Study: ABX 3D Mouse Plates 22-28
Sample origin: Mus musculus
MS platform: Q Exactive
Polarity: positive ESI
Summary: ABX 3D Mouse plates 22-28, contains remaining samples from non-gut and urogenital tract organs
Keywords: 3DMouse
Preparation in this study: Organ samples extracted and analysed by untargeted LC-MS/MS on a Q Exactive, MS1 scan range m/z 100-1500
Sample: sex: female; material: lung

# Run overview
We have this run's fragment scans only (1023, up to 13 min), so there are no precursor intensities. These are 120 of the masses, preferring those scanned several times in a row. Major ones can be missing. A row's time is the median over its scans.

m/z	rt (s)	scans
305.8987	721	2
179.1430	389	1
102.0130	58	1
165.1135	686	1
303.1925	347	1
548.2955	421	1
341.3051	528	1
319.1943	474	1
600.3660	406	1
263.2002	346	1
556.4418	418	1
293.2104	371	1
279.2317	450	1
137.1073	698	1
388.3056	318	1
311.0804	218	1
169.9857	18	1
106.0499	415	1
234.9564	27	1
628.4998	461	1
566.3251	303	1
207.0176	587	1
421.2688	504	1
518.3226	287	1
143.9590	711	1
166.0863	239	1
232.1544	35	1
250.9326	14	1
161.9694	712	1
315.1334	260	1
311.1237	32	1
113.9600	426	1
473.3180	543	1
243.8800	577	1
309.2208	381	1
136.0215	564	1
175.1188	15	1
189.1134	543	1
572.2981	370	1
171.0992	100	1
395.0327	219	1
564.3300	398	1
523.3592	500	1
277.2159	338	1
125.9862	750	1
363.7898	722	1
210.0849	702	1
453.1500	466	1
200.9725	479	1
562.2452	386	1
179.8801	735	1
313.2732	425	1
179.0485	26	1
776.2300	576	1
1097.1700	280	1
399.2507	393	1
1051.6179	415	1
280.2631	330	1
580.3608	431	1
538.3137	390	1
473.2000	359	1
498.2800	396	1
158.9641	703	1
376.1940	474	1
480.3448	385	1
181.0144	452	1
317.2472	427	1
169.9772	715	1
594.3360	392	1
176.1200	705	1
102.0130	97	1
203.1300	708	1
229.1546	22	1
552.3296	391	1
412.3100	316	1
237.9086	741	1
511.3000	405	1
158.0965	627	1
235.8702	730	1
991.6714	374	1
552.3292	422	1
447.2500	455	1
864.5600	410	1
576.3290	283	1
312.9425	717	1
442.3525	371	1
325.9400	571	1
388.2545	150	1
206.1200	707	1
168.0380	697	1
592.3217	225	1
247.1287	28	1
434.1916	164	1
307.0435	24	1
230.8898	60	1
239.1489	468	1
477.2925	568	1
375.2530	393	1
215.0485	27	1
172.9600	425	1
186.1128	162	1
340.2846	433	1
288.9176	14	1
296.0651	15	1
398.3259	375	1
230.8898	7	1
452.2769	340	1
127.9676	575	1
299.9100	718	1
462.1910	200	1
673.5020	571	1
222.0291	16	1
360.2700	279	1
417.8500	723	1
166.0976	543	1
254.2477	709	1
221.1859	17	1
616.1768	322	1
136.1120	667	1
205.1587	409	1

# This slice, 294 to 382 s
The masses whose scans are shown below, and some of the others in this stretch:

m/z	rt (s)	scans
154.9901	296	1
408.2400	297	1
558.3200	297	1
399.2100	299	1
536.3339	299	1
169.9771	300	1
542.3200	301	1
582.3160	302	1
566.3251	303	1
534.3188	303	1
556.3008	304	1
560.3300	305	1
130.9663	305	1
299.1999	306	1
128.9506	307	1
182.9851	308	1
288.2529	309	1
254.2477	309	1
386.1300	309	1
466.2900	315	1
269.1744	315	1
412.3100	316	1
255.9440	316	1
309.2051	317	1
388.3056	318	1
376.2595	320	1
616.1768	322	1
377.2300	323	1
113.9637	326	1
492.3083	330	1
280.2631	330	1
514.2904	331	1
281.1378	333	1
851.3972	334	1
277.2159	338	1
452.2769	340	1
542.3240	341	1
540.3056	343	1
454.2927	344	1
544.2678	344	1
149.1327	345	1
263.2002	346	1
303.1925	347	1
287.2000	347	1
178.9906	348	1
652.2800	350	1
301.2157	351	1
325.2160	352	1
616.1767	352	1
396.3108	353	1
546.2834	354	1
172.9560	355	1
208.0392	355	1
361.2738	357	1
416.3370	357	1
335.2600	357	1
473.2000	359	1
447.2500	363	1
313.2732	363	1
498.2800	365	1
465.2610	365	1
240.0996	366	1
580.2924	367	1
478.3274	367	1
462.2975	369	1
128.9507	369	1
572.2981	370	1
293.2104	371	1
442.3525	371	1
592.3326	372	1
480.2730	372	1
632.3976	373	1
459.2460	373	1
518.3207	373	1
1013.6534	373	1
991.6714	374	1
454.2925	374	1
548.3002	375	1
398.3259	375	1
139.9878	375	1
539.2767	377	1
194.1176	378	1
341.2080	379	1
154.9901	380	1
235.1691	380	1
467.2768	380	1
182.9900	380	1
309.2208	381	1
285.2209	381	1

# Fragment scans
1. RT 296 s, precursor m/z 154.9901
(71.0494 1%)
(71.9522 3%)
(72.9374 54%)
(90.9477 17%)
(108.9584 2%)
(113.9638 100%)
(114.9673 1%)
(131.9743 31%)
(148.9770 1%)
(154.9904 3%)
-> Likely inorganic or metal-containing ion.

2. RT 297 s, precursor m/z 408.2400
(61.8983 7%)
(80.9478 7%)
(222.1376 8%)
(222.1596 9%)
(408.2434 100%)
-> [M+H]+ of C22H34ClN3O2; probably Bidisomide, CC(=O)N(CCC(CCN1CCCCC1)(C(N)=O)c1ccccc1Cl)C(C)C or a near isomer. This scan alone may not settle the call.
Possible structures for C22H34ClN3O2 [M+H]+ (probability):
Bidisomide, CC(=O)N(CCC(CCN1CCCCC1)(C(N)=O)c1ccccc1Cl)C(C)C: 28%
none of these: 72%
Annotated peaks:
222.1376 = C9H21ClN3O+ (C13H14O lost)
222.1596 = C12H20N3O+ (C10H15ClO lost)
408.2434 = precursor

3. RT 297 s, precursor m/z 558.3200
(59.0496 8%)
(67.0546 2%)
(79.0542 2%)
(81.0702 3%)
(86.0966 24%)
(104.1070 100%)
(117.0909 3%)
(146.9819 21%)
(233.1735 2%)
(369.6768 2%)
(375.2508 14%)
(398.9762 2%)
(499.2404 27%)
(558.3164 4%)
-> By mass alone: 104.1070 C5H14NO+, 86.0966 C5H12N+, 59.0496 C3H7O+. Possible markers: 104.1070 (choline), 86.0966 (leucine or isoleucine immonium). No formula scored well. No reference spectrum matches.

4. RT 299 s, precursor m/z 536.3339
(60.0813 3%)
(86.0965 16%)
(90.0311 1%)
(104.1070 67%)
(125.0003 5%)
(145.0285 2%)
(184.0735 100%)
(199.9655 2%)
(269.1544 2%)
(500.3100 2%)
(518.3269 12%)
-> A weak lead: LPC 18:2;O, C26H50NO8P, [M+H]+.
Annotated peaks:
86.0965 = C5H12N+
104.1070 = C5H14NO+
125.0003 = C2H6O4P+
184.0735 = C5H15NO4P+

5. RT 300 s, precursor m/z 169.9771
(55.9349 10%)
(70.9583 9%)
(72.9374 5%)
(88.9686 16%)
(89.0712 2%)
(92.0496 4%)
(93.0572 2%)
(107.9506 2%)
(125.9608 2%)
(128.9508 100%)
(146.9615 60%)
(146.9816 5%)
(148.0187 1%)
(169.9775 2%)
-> Likely inorganic or metal-containing ion.

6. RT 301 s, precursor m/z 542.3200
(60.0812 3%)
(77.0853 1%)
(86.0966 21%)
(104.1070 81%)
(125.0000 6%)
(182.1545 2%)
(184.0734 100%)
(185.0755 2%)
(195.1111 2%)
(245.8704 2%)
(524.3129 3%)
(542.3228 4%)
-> By mass alone: 104.1070 C5H14NO+, 86.0966 C5H12N+. Possible markers: 104.1070 (choline). No formula scored well. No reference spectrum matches.

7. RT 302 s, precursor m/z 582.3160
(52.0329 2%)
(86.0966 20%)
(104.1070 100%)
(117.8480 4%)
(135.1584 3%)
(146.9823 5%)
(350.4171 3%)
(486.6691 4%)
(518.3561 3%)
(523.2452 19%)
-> A weak lead: PC 20:3, C28H50NO8P, [M+Na]+.
Annotated peaks:
86.0966 = C5H12N+
104.1070 = C5H14NO+
146.9823 = C2H5NaO4P+
523.2452 = C25H41NaO8P+ (C3H9N lost)

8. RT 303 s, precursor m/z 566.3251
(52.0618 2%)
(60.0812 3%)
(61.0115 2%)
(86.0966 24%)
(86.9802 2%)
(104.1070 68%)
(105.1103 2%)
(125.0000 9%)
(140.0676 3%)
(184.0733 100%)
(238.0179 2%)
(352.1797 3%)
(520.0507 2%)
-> Tentative composition C30H49NO7P+.
Annotated peaks:
86.0966 = C5H12N+
104.1070 = C5H14NO+
125.0000 = C2H6O4P+
184.0733 = C5H15NO4P+

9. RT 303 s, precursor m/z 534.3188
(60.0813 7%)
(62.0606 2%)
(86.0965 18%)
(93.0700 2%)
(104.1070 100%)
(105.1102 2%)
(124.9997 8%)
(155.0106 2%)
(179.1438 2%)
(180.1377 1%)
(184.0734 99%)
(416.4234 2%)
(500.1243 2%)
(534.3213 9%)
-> Probably PC 18:2, C26H48NO8P, as [M+H]+.
Annotated peaks:
60.0813 = C3H10N+
86.0965 = C5H12N+
104.1070 = C5H14NO+
124.9997 = C2H6O4P+
184.0734 = C5H15NO4P+
534.3213 = precursor

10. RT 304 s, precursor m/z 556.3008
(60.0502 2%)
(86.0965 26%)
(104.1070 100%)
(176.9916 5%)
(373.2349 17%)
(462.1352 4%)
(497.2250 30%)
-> Elutes with scan 9, and the two masses fit one molecule, C26H48NO8P, as [M+H]+ there and [M+Na]+ here. So this ion is probably C26H48NNaO8P+.
Possible structures for C26H48NO8P [M+Na]+ (probability):
CCCCCc1oc(CCCCCCC(=O)OCC(O)COP(=O)([O-])OCC[N+](C)(C)C)c(C)c1C (in silico): 12%
CCCCCc1oc(CCCCCCC(=O)OC(CO)COP(=O)([O-])OCC[N+](C)(C)C)c(C)c1C (in silico): 5%
none of these: 83%
Annotated peaks:
86.0965 = C5H12N+
104.1070 = C5H14NO+
176.9916 = C3H7NaO5P+

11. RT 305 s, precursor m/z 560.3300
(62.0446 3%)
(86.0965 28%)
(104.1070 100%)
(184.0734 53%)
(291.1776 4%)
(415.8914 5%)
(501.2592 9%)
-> Probably LPC 18:1;O, C26H52NO8P, as [M+Na]+. This ion alone may not settle the call.
Annotated peaks:
86.0965 = C5H12N+
104.1070 = C5H14NO+
501.2592 = C23H43NaO8P+ (C3H9N lost)

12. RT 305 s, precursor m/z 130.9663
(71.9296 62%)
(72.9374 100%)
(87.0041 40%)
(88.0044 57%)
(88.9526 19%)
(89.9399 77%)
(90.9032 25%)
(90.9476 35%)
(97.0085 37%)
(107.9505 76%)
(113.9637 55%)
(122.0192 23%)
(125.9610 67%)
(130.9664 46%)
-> Reads as iron adduct ion (FeC2H5NO2+).

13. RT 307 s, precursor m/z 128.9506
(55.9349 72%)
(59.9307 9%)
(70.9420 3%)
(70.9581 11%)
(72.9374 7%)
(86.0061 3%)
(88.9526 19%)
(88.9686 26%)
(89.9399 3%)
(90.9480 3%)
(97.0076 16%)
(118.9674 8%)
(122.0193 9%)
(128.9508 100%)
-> Likely inorganic or metal-containing ion.

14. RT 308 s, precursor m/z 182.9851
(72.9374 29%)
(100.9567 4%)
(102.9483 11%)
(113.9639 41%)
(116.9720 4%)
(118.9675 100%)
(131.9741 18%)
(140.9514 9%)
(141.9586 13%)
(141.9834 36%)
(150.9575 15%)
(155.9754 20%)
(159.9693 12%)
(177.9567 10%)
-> Likely inorganic or metal-containing ion.

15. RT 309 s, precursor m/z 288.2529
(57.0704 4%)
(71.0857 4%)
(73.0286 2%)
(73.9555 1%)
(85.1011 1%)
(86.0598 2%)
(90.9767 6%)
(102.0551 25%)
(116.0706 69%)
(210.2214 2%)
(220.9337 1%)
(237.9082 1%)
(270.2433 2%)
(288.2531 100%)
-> [M+H]+ of C16H33NO3; probably 2-(dodecylamino)-3-hydroxybutanoic acid, CCCCCCCCCCCCNC(C(=O)O)C(C)O or a near isomer.
Possible structures for C16H33NO3 [M+H]+ (probability):
2-(dodecylamino)-3-hydroxybutanoic acid, CCCCCCCCCCCCNC(C(=O)O)C(C)O: 35%
3-[2-hydroxydodecyl(methyl)amino]propanoic acid, CCCCCCCCCCC(O)CN(C)CCC(=O)O: 6%
none of these: 59%
Annotated peaks:
57.0704 = C4H9+
71.0857 = C5H11+
102.0551 = C4H8NO2+ (C12H26O lost)
116.0706 = C5H10NO2+ (C11H24O lost)
288.2531 = precursor

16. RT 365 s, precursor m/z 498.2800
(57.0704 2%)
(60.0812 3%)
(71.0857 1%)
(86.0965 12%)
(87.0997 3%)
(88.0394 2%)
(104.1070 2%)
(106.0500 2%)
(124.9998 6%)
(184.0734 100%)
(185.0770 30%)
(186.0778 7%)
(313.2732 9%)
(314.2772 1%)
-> A weak lead: LPS 16:0, C22H44NO9P, [M+H]+.
Annotated peaks:
86.0965 = C5H12N+
124.9998 = C2H6O4P+
184.0734 = C5H15NO4P+
313.2732 = C19H37O3+ (C3H8NO6P lost)

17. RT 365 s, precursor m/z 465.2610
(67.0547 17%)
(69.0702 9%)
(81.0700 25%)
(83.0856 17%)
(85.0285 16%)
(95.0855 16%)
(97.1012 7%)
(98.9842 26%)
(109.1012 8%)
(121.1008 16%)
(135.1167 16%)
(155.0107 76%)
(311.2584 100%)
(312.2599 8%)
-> A weak lead: LPG 16:1, C22H43O9P, [M+H-H2O]+.
Annotated peaks:
67.0547 = C5H7+
69.0702 = C5H9+
81.0700 = C6H9+
83.0856 = C6H11+
85.0285 = C4H5O2+
95.0855 = C7H11+
97.1012 = C7H13+
98.9842 = H4O4P+
109.1012 = C8H13+
121.1008 = C9H13+
135.1167 = C10H15+
155.0107 = C3H8O5P+
311.2584 = C19H35O3+ (C3H7O5P lost)

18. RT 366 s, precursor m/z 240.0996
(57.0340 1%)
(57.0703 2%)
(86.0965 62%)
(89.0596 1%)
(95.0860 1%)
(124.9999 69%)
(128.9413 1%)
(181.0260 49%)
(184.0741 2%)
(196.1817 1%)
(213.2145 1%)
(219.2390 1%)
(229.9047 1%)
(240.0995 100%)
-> Tentatively C[N+](C)(C)CCOP(=O)(O)OCCC=O or a related isomer (C8H19NO5P, [M]+).
Annotated peaks:
86.0965 = C5H12N+ (C3H7O5P lost)
124.9999 = C2H6O4P+ (C6H13NO lost)
181.0260 = C5H10O5P+ (C3H9N lost)
240.0995 = precursor

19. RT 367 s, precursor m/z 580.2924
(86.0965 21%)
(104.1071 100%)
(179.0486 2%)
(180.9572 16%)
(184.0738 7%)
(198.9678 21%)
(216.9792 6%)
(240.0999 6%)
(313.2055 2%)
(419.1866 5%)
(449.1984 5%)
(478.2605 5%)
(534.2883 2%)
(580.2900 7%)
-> By mass alone: 104.1071 C5H14NO+, 86.0965 C5H12N+. Possible markers: 104.1071 (choline). No formula scored well. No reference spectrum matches.

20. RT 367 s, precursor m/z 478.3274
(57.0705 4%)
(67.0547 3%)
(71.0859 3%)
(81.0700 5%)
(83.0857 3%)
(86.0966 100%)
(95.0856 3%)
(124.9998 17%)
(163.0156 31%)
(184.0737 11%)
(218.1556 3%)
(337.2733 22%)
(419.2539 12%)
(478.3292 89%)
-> Probably LPC 16:0, C24H50NO7P, as [M+H-H2O]+.
Annotated peaks:
81.0700 = C6H9+
86.0966 = C5H12N+
124.9998 = C2H6O4P+
163.0156 = C5H8O4P+
184.0737 = C5H15NO4P+
337.2733 = C21H37O3+
478.3292 = precursor

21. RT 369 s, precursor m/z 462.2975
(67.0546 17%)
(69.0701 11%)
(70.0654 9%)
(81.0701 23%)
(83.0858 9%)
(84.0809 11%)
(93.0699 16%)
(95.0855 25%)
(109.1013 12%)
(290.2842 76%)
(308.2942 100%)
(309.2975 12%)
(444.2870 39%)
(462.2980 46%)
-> Probably LPE O-18:3, C23H44NO6P, as [M+H]+.
Annotated peaks:
67.0546 = C5H7+
69.0701 = C5H9+
70.0654 = C4H8N+
81.0701 = C6H9+
83.0858 = C6H11+
84.0809 = C5H10N+
93.0699 = C7H9+
95.0855 = C7H11+
109.1013 = C8H13+
290.2842 = C20H36N+ (C3H9O6P lost)
308.2942 = C20H38NO+ (C3H7O5P lost)
444.2870 = C23H43NO5P+ (H2O lost)
462.2980 = precursor

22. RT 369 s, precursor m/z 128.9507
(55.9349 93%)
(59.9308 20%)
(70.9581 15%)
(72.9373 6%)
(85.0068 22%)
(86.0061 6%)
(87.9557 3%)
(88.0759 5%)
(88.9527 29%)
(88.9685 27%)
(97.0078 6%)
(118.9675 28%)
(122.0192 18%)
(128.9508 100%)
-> Likely inorganic or metal-containing ion.

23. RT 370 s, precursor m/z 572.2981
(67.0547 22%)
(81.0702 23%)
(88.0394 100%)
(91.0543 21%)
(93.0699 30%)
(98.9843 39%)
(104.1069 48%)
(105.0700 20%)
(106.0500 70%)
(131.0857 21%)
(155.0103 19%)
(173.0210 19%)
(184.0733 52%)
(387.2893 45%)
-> A weak lead: LPS 22:5, C28H46NO9P, [M+H]+.
Annotated peaks:
67.0547 = C5H7+
81.0702 = C6H9+
88.0394 = C3H6NO2+
91.0543 = C7H7+
93.0699 = C7H9+
98.9843 = H4O4P+
104.1069 = C5H14NO+
105.0700 = C8H9+
106.0500 = C3H8NO3+
131.0857 = C10H11+
155.0103 = C3H8O5P+
173.0210 = C3H10O6P+
184.0733 = C5H15NO4P+
387.2893 = C25H39O3+ (C3H8NO6P lost)

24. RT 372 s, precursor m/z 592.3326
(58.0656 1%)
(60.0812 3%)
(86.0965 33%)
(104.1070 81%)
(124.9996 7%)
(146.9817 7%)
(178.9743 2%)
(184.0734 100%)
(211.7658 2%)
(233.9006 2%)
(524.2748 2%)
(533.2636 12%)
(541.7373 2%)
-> By mass alone: 104.1070 C5H14NO+, 86.0965 C5H12N+. Possible markers: 104.1070 (choline). No formula scored well. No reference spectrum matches.

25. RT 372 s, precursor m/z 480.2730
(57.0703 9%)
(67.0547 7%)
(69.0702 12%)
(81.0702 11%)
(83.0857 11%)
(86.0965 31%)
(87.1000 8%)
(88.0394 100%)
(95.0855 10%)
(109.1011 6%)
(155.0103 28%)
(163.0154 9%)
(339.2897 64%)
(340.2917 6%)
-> By mass alone: 109.1011 C8H13+, 95.0855 C7H11+, 88.0394 C3H6NO2+, 86.0965 C5H12N+, 83.0857 C6H11+, 81.0702 C6H9+, 69.0702 C5H9+, 67.0547 C5H7+, 57.0703 C4H9+. Formula candidates: C22H43NO8P+, score 0.27. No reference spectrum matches.

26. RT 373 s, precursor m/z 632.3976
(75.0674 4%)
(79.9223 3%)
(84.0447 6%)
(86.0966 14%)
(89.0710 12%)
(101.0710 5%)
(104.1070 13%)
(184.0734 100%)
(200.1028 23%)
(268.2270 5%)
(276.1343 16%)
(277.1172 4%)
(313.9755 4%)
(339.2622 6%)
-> By mass alone: 104.1070 C5H14NO+, 89.0710 C3H9N2O+, 86.0966 C5H12N+, 84.0447 C4H6NO+. No formula scored well. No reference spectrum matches.

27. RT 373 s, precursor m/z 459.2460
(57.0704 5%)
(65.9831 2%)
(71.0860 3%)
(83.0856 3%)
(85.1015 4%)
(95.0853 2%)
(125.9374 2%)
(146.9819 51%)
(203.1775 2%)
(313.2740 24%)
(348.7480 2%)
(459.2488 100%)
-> Tentative composition C21H41NaO7P+. Class: Glycerophospholipids.
Possible structures for C21H41O7P [M+Na]+ (probability):
CCCCCCCCCCCCCCCC(=O)OCC(O)COP1(=O)OCCO1 (in silico): 12%
none of these: 88%
Annotated peaks:
57.0704 = C4H9+
71.0860 = C5H11+
83.0856 = C6H11+
85.1015 = C6H13+
95.0853 = C7H11+
146.9819 = C2H5NaO4P+
313.2740 = C19H37O3+ (C2H4NaO4P lost)
459.2488 = precursor

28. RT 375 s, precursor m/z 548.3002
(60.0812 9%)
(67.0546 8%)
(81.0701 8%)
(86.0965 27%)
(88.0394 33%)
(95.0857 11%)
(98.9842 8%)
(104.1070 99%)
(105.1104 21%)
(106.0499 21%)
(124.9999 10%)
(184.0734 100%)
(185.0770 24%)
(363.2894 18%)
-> A weak lead: LPS 20:3, C26H46NO9P, [M+H]+.
Annotated peaks:
60.0812 = C3H10N+
67.0546 = C5H7+
81.0701 = C6H9+
86.0965 = C5H12N+
88.0394 = C3H6NO2+
95.0857 = C7H11+
98.9842 = H4O4P+
104.1070 = C5H14NO+
106.0499 = C3H8NO3+
124.9999 = C2H6O4P+
184.0734 = C5H15NO4P+
363.2894 = C23H39O3+ (C3H8NO6P lost)

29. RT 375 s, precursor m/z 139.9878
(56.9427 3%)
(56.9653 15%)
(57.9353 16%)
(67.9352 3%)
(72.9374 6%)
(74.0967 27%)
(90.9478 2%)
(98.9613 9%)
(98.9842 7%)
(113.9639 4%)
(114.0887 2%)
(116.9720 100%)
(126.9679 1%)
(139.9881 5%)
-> Likely inorganic or metal-containing ion.

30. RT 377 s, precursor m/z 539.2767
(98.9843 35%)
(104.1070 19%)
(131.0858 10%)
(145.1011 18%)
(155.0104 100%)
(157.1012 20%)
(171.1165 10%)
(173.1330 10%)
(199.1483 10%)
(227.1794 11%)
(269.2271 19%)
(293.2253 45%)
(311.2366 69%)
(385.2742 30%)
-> Tentative composition C28H44O8P+. This ion alone may not settle the call.
Annotated peaks:
98.9843 = H4O4P+
131.0858 = C10H11+
145.1011 = C11H13+
155.0104 = C3H8O5P+
157.1012 = C12H13+
171.1165 = C13H15+
173.1330 = C13H17+
199.1483 = C15H19+
227.1794 = C17H23+
269.2271 = C20H29+
293.2253 = C15H34O3P+
311.2366 = C22H31O+
385.2742 = C25H37O3+ (C3H7O5P lost)

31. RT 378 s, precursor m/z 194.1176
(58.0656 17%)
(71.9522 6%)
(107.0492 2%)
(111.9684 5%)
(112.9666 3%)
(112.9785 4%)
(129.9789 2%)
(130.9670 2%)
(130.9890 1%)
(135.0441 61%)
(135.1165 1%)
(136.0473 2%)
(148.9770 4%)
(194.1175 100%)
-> Ion C11H16NO2+, likely [M]+ of C11H16NO2; structure open.
Possible structures for C11H16NO2 [M]+ (probability):
(4-carboxyphenyl)methyl-trimethylazanium, C[N+](C)(C)Cc1ccc(C(=O)O)cc1: 48%
(3-carboxyphenyl)methyl-trimethylazanium, C[N+](C)(C)Cc1cccc(C(=O)O)c1: 3%
none of these: 49%
Annotated peaks:
58.0656 = C3H8N+ (C8H8O2 lost)
135.0441 = C8H7O2+ (C3H9N lost)
194.1175 = precursor

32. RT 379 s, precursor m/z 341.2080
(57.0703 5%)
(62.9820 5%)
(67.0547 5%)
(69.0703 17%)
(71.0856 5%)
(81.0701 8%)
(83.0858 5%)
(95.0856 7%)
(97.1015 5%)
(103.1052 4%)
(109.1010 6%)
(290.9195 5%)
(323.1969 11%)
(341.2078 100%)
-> Tentative composition C20H30NaO3+. This scan alone may not settle the call.
Possible structures for C20H30O3 [M+Na]+ (probability):
Taylor D, CC1C(=O)C2=CC1CCC(=O)C1(C)CCCC(C)(C)C1CC2O: 14%
none of these: 86%
Annotated peaks:
57.0703 = C4H9+
67.0547 = C5H7+
69.0703 = C5H9+
71.0856 = C5H11+
81.0701 = C6H9+
83.0858 = C6H11+
95.0856 = C7H11+
97.1015 = C7H13+
109.1010 = C8H13+
341.2078 = precursor

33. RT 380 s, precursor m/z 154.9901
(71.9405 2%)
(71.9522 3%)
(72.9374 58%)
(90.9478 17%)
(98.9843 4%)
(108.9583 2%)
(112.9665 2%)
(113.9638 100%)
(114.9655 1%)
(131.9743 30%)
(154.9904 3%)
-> Likely inorganic or metal-containing ion.

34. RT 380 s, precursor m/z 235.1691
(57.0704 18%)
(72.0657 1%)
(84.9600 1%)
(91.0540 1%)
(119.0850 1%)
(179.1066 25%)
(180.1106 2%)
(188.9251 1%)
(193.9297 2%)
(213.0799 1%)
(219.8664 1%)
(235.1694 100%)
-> [M+H]+ of C15H22O2, probably 3,5-Ditert-butyl-4-hydroxybenzaldehyde, CC(C)(C)c1cc(C=O)cc(C(C)(C)C)c1O.
Possible structures for C15H22O2 [M+H]+ (probability):
3,5-Ditert-butyl-4-hydroxybenzaldehyde, CC(C)(C)c1cc(C=O)cc(C(C)(C)C)c1O: 87%
3,5-Di-tert-butylsalicylaldehyde, CC(C)(C)c1cc(C=O)c(O)c(C(C)(C)C)c1: 6%
none of these: 7%
Annotated peaks:
57.0704 = C4H9+ (C11H14O2 lost)
91.0540 = C7H7+ benzyl/tropylium
119.0850 = C9H11+ (C6H12O2 lost)
179.1066 = C11H15O2+ (C4H8 lost)
235.1694 = precursor

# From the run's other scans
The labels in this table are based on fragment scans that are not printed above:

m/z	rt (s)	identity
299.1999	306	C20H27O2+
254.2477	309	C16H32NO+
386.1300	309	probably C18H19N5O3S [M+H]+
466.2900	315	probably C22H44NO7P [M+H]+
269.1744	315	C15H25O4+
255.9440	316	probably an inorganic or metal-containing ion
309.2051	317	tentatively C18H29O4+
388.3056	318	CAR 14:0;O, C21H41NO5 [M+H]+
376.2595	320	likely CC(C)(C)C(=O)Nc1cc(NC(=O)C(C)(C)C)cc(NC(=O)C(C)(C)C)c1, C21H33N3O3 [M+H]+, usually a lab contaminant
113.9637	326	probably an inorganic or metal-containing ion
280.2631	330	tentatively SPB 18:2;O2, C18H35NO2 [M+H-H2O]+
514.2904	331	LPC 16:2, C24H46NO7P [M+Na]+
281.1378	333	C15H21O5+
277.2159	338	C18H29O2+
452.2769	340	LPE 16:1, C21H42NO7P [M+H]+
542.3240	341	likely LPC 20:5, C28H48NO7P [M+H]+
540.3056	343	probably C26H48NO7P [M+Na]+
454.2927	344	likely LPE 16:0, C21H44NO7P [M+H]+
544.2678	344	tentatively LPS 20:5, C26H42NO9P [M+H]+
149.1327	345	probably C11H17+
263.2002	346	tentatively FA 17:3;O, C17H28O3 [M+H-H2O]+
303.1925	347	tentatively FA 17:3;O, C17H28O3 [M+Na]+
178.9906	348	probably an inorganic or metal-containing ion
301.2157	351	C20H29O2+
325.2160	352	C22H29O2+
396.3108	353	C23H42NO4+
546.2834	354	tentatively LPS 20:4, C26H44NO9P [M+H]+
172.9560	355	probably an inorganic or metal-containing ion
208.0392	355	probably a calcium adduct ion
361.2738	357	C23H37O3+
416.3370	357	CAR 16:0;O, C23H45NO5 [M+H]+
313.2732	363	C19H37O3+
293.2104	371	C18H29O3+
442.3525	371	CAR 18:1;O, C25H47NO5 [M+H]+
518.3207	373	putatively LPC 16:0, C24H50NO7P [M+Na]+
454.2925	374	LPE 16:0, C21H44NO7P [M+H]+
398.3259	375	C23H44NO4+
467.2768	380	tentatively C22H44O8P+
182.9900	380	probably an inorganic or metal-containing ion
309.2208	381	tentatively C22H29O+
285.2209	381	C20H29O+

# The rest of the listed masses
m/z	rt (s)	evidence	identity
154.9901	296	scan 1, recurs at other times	probably an inorganic or metal-containing ion (perhaps background, or a peak's tail)
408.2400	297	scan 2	likely Bidisomide or an isomer, C22H34ClN3O2 [M+H]+
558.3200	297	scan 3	not assigned
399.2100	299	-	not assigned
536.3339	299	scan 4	tentatively LPC 18:2;O, C26H50NO8P [M+H]+
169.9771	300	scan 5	probably an inorganic or metal-containing ion
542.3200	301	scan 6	not assigned
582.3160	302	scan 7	tentatively PC 20:3, C28H50NO8P [M+Na]+
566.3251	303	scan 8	tentatively C30H49NO7P+
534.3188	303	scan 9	likely PC 18:2, C26H48NO8P [M+H]+
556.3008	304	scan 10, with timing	probably [M+Na]+ of the molecule that gives 534.3188 (likely PC 18:2)
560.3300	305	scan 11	likely LPC 18:1;O, C26H52NO8P [M+Na]+
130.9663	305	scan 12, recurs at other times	probably an iron adduct ion (perhaps background, or a peak's tail)
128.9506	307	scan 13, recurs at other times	probably an inorganic or metal-containing ion (perhaps background, or a peak's tail)
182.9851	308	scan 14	probably an inorganic or metal-containing ion
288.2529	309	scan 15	likely 2-(dodecylamino)-3-hydroxybutanoic acid or an isomer, C16H33NO3 [M+H]+
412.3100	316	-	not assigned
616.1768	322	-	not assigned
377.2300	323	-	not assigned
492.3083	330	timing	probably [M+H]+ of the molecule that gives 514.2904 (LPC 16:2)
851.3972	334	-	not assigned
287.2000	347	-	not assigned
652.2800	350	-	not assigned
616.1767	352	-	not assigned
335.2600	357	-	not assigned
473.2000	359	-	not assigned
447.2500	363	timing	probably [M+H-2H2O]+ of the molecule that gives 465.2610 (tentatively LPG 16:1)
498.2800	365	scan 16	tentatively LPS 16:0, C22H44NO9P [M+H]+
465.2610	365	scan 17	tentatively LPG 16:1, C22H43O9P [M+H-H2O]+
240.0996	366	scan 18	tentatively C[N+](C)(C)CCOP(=O)(O)OCCC=O or an isomer, C8H19NO5P [M]+
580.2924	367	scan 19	not assigned
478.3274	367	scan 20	likely LPC 16:0, C24H50NO7P [M+H-H2O]+
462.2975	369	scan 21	likely LPE O-18:3, C23H44NO6P [M+H]+
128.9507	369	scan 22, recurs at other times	probably an inorganic or metal-containing ion (perhaps background, or a peak's tail)
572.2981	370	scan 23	tentatively LPS 22:5, C28H46NO9P [M+H]+
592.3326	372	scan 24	not assigned
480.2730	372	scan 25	not assigned
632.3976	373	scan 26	not assigned
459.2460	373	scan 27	tentatively C21H41NaO7P+
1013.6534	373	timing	probably [2M+Na]+ of the molecule that gives 518.3207 (putatively LPC 16:0)
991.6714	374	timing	probably [2M+H]+ of the molecule that gives 518.3207 (putatively LPC 16:0)
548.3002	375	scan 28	tentatively LPS 20:3, C26H46NO9P [M+H]+
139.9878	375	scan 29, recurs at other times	probably an inorganic or metal-containing ion (perhaps background, or a peak's tail)
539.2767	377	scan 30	tentatively C28H44O8P+
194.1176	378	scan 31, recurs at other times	probably C11H16NO2 [M]+ (perhaps background, or a peak's tail)
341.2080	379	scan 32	tentatively C20H30NaO3+
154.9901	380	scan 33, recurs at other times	probably an inorganic or metal-containing ion (perhaps background, or a peak's tail)
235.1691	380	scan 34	likely 3,5-Ditert-butyl-4-hydroxybenzaldehyde, C15H22O2 [M+H]+, usually a lab contaminant

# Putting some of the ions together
- At 303 s, 2 masses probably come from one molecule, likely PC 18:2 (C26H48NO8P): 534.3188 [M+H]+ and 556.3008 [M+Na]+.
- At 331 s, 2 masses probably come from one molecule, LPC 16:2 (C24H46NO7P): 514.2904 [M+Na]+ and 492.3083 [M+H]+.
- At 365 s, 2 masses probably come from one molecule, tentatively LPG 16:1 (C22H43O9P): 465.2610 [M+H-H2O]+ and 447.2500 [M+H-2H2O]+.
- At 373 s, 3 masses probably come from one molecule, putatively LPC 16:0 (C24H50NO7P): 518.3207 [M+Na]+, 991.6714 [2M+H]+ and 1013.6534 [2M+Na]+.